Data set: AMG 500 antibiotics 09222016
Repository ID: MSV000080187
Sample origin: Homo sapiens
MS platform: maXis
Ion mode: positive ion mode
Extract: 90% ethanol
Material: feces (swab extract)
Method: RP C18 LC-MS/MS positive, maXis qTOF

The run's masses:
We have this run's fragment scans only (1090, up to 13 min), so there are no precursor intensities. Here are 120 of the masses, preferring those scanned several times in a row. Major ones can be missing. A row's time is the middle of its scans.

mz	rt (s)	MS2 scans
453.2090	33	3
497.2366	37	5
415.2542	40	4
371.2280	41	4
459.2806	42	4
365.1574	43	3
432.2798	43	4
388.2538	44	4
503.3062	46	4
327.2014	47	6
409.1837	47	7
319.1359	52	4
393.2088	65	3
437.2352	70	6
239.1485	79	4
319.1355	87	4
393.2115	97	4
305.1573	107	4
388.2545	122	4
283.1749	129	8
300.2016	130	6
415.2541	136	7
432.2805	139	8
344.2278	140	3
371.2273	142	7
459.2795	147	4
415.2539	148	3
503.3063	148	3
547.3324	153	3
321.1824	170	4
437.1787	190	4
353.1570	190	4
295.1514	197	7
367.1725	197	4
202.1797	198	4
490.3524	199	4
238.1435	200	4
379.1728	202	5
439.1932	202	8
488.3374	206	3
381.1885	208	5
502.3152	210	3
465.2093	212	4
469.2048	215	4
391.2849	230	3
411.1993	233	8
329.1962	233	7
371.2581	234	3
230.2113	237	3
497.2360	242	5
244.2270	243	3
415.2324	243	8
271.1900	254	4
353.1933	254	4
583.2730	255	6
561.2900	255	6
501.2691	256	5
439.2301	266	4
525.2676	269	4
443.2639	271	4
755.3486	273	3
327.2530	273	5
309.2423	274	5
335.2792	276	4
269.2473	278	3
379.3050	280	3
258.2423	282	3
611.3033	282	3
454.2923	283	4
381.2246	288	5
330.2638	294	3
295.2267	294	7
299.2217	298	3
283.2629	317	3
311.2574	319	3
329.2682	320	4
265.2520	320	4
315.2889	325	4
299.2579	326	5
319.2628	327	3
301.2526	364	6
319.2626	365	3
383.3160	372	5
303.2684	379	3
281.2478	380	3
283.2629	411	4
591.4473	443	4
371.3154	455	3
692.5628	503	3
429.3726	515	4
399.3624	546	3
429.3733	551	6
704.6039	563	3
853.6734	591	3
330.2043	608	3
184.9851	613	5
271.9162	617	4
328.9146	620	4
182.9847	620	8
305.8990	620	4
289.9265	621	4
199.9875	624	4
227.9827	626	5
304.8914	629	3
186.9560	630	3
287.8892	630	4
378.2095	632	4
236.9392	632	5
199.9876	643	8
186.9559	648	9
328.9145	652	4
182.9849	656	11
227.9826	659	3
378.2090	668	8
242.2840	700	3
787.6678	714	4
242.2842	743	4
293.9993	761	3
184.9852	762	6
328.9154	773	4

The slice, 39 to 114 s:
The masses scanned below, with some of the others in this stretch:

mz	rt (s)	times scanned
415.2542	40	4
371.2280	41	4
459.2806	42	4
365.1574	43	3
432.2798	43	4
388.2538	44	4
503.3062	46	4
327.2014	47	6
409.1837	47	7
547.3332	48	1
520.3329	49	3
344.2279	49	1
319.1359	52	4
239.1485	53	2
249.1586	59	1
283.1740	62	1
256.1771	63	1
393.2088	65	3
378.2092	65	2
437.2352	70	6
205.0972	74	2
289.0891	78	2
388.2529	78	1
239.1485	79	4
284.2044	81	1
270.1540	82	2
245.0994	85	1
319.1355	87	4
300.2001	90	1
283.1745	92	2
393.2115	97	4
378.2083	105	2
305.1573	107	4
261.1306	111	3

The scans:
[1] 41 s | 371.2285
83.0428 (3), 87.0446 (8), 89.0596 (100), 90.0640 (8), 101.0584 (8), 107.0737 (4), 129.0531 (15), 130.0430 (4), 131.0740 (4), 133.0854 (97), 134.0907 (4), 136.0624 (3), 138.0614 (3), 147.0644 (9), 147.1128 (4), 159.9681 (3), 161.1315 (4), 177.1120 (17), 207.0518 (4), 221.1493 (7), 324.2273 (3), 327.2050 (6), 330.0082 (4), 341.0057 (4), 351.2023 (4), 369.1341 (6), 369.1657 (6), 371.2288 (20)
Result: Ion formula C16H35O9+; adduct and structure open. Class: Organooxygen compounds. May be an in-source fragment.
Peaks: 371.2288 = precursor; 177.1120 = C8H17O4+; 161.1315 = C12H17+; 147.0644 = C6H11O4+; 133.0854 = C6H13O3+; 129.0531 = C6H9O3+; 101.0584 = C5H9O2+; 89.0596 = C4H9O2+

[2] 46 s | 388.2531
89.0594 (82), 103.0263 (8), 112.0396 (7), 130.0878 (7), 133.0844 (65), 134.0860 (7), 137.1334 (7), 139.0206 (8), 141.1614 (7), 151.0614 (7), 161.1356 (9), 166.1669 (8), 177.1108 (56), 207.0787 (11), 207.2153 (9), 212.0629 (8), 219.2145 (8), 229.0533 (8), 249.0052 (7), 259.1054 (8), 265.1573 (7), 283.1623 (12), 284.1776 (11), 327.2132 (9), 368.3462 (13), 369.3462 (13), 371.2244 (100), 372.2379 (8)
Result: Likely Octaethylene glycol, OCCOCCOCCOCCOCCOCCOCCOCCO (C16H34O9, [M+NH4]+).
Peaks: 371.2244 = C16H35O9+ (NH3 lost); 177.1108 = C8H17O4+ (*CCOCCOCCOCCO); 133.0844 = C6H13O3+ (*CCOCCOCCO); 89.0594 = C4H9O2+ (*CCOCCO)
Possible structures for C16H34O9 [M+NH4]+ (probability): 83% Octaethylene glycol, OCCOCCOCCOCCOCCOCCOCCOCCO; 17% not listed

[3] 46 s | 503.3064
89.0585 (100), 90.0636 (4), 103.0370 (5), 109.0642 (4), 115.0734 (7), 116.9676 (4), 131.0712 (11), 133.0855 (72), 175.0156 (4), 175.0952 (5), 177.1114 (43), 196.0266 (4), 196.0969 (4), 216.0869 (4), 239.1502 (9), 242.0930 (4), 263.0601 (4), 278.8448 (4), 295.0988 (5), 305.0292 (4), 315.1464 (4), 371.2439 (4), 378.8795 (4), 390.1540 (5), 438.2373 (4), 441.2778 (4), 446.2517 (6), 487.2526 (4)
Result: Ion formula C22H47O12+; adduct and structure open. Class: Organooxygen compounds. May be an in-source fragment.
Peaks: 263.0601 = C6H15O11+; 177.1114 = C8H17O4+; 175.0952 = C8H15O4+; 133.0855 = C6H13O3+; 109.0642 = C7H9O+; 89.0585 = C4H9O2+

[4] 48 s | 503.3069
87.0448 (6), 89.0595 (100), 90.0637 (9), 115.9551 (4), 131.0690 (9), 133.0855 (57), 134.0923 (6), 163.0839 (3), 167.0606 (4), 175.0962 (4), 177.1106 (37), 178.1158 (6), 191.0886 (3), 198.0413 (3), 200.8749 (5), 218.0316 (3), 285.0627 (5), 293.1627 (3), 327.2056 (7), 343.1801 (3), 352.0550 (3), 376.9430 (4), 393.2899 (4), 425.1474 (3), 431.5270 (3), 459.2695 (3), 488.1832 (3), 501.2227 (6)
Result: Ion formula C22H47O12+; adduct and structure open. Class: Organooxygen compounds. May be an in-source fragment.
Peaks: 177.1106 = C8H17O4+; 175.0962 = C8H15O4+; 133.0855 = C6H13O3+; 131.0690 = C6H11O3+; 89.0595 = C4H9O2+

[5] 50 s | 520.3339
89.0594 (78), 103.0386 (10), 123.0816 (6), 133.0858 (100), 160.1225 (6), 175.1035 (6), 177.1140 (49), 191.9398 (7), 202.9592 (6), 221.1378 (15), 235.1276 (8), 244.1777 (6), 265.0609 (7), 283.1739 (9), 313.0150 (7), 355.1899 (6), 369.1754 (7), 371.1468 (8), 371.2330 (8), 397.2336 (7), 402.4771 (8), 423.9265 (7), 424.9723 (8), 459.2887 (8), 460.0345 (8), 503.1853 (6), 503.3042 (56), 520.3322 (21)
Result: Ion formula C22H50NO12+; adduct and structure open. Class: Organooxygen compounds.
Peaks: 520.3322 = precursor; 503.3042 = C22H47O12+ (NH3 lost); 283.1739 = C12H27O7+; 221.1378 = C10H21O5+; 177.1140 = C11H15NO+•; 133.0858 = C6H13O3+; 103.0386 = C4H7O3+; 89.0594 = C4H9O2+

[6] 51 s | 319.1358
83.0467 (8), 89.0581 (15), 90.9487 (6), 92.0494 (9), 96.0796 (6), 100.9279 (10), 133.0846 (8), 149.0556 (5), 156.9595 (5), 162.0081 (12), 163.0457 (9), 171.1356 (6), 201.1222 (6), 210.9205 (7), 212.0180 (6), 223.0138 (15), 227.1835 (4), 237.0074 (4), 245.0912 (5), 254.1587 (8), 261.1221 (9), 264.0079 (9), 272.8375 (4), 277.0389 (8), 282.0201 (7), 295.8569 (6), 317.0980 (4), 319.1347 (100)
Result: Low-mass fragments fit 96.0796 C6H10N+, 92.0494 C6H6N+.

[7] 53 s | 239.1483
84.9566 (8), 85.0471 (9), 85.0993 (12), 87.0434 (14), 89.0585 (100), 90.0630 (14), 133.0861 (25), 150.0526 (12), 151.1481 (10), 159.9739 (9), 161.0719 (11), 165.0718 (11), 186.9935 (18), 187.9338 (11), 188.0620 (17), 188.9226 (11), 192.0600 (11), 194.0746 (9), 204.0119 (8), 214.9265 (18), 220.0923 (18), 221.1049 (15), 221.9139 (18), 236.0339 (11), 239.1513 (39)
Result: Tentative composition C10H23O6+. May be an in-source fragment.

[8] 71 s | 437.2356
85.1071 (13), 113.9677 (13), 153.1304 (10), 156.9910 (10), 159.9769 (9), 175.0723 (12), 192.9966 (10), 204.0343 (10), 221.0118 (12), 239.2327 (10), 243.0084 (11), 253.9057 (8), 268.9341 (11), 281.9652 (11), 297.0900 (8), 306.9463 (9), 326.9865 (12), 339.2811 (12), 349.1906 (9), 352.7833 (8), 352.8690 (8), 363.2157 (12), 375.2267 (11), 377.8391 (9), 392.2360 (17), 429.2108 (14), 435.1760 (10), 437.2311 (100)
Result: Tentative composition C18H38NaO10+. This ion alone may not settle the call. Much of the strong signal is not assigned to this ion.

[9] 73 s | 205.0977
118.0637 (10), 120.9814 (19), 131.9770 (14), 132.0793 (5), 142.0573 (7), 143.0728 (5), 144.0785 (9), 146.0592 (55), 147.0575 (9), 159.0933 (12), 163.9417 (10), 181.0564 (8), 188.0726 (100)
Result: Ion formula C11H13N2O2+; adduct and structure open. A better scan would help confirm this.

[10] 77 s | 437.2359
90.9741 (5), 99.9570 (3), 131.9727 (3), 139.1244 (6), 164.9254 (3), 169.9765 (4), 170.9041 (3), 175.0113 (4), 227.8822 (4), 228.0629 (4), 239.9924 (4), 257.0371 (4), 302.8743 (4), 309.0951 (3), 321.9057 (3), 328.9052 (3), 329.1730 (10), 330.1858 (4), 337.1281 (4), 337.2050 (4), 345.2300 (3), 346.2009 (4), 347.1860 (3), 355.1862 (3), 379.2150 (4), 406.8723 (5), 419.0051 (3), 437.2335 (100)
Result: Tentative composition C18H38NaO10+. This ion alone may not settle the call.

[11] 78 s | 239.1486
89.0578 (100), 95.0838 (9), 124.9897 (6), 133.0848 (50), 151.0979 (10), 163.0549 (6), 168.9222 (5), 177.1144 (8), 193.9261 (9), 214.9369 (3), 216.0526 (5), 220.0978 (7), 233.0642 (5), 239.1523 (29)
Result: Ion formula C10H23O6+; adduct and structure open. A better scan would help confirm this. Much of the strong signal is not assigned to this ion.

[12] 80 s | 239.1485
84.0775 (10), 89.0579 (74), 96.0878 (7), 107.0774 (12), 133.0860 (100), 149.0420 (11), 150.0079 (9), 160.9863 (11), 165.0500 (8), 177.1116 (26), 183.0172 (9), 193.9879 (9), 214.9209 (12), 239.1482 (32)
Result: Ion formula C10H23O6+; adduct and structure open. A better scan would help confirm this.

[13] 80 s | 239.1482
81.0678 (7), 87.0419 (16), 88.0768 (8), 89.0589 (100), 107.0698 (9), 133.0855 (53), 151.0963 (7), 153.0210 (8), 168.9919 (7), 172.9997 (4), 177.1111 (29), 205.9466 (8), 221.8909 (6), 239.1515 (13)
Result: Tentatively pentaethylene glycol, OCCOCCOCCOCCOCCO (C10H22O6, [M+H]+).
Peaks: 177.1111 = C8H17O4+ (C2H6O2 lost); 151.0963 = C6H15O4+ (C4H8O2 lost); 133.0855 = C6H13O3+; 107.0698 = C4H11O3+; 89.0589 = C4H9O2+
Possible structures for C10H22O6 [M+H]+ (probability): 68% pentaethylene glycol, OCCOCCOCCOCCOCCO; 4% 2-[2-[1-[2-(2-hydroxyethoxy)ethoxy]ethoxy]ethoxy]ethanol, CC(OCCOCCO)OCCOCCO; 28% not listed

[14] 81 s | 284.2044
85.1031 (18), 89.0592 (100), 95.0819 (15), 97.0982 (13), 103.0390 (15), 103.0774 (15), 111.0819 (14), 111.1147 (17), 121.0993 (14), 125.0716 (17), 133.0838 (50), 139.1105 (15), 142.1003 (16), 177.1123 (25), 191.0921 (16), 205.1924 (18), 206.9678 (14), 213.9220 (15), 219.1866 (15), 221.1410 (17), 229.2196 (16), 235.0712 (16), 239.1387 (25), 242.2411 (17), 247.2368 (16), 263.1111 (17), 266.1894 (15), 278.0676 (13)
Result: Unknown.

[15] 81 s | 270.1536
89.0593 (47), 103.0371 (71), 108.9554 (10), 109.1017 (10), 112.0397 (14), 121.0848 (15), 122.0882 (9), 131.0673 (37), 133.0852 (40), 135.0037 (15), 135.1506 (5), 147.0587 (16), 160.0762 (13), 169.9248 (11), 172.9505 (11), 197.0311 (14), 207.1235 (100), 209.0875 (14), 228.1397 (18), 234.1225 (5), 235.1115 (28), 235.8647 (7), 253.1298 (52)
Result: Low-mass fragments fit 133.0852 C6H13O3+, 121.0848 C5H13O3+, 89.0593 C4H9O2+. Often a marker: 133.0852 (polyethylene glycol unit), 89.0593 (polyethylene glycol unit); isomers are possible.

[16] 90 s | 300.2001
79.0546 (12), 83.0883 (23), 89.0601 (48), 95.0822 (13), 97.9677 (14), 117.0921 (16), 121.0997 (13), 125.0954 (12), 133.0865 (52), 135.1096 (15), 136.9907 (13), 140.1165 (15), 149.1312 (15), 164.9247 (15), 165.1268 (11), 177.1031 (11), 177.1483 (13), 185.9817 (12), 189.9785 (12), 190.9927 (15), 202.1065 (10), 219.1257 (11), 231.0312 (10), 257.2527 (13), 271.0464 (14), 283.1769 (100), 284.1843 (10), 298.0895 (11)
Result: Low-mass fragments fit 165.1268 C11H17O+, 125.0954 C8H13O+, 79.0546 C6H7+.

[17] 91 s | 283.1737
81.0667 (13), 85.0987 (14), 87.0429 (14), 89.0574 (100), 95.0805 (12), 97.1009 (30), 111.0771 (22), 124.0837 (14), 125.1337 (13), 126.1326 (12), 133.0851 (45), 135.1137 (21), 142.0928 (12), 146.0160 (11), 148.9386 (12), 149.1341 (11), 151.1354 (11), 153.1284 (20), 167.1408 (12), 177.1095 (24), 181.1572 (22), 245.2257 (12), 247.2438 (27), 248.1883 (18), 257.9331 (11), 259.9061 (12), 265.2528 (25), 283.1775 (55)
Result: Low-mass fragments fit 97.1009 C7H13+.

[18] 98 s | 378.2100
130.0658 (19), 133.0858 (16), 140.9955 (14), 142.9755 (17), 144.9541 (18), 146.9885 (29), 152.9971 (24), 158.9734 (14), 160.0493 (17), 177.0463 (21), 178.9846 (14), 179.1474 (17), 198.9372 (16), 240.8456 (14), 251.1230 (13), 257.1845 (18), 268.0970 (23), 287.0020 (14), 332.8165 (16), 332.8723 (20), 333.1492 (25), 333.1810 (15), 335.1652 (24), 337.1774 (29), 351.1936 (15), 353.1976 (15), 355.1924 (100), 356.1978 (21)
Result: Losses from the precursor: C2H7N to 333.1492. Low-mass fragments fit 133.0858 C6H13O3+. Often a marker: 133.0858 (polyethylene glycol unit); isomers are possible.

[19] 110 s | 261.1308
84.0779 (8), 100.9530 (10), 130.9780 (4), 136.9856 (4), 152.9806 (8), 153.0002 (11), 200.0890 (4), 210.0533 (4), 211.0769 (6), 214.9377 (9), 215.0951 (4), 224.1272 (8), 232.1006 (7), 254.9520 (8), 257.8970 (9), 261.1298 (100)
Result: Tentative composition C10H22NaO6+. This ion alone may not settle the call.

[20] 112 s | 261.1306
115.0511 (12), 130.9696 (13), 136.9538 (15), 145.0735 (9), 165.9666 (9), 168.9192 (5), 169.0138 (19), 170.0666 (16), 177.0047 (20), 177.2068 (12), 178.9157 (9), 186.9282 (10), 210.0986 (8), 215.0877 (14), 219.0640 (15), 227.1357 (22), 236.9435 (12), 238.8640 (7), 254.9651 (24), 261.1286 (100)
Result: Tentative composition C10H22NaO6+. This ion alone may not settle the call. Much of the strong signal is not assigned to this ion.

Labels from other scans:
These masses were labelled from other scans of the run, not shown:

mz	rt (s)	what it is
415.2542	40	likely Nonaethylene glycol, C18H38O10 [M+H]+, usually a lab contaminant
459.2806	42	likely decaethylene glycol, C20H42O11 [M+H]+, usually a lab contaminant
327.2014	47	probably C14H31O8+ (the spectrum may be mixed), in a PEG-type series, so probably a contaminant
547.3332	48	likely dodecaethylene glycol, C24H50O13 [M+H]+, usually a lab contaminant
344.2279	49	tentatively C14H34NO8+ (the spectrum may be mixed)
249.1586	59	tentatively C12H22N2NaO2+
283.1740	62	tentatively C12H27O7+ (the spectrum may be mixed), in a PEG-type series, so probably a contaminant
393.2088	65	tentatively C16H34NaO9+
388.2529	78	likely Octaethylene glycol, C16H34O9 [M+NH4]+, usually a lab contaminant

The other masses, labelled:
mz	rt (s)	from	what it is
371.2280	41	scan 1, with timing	probably [M+H]+ of the molecule that gives 388.2538 (likely Octaethylene glycol), usually a lab contaminant
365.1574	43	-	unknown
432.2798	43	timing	probably [M+NH4]+ of the molecule that gives 415.2542 (likely Nonaethylene glycol), usually a lab contaminant
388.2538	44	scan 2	likely Octaethylene glycol, C16H34O9 [M+NH4]+, usually a lab contaminant
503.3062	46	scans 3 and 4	C22H47O12+, in a PEG-type series, so probably a contaminant
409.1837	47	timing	probably [M+K]+ of the molecule that gives 388.2538 (likely Octaethylene glycol), usually a lab contaminant
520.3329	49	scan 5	C22H50NO12+
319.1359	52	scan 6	unknown
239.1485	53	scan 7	tentatively C10H23O6+, in a PEG-type series, so probably a contaminant
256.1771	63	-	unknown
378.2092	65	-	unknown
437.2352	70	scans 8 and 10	tentatively C18H38NaO10+ (the spectrum may be mixed)
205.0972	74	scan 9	probably C11H13N2O2+
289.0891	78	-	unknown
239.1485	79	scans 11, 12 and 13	tentatively pentaethylene glycol, C10H22O6 [M+H]+, usually a lab contaminant
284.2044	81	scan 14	unknown
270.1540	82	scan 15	unknown
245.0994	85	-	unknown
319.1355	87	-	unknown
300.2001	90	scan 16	unknown
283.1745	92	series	probably a PEG-type polymer or detergent, one of a series with steps of C2H4O
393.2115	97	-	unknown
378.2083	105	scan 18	unknown
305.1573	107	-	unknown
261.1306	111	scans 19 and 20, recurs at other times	tentatively C10H22NaO6+ (perhaps background, or a peak's tail)

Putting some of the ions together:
- At 40 s, 2 masses probably come from one molecule, likely Nonaethylene glycol (C18H38O10), usually a lab contaminant: 415.2542 [M+H]+ and 432.2798 [M+NH4]+.
- At 44 s, 3 masses probably come from one molecule, likely Octaethylene glycol (C16H34O9), usually a lab contaminant: 388.2538 [M+NH4]+, 371.2280 [M+H]+ and 409.1837 [M+K]+.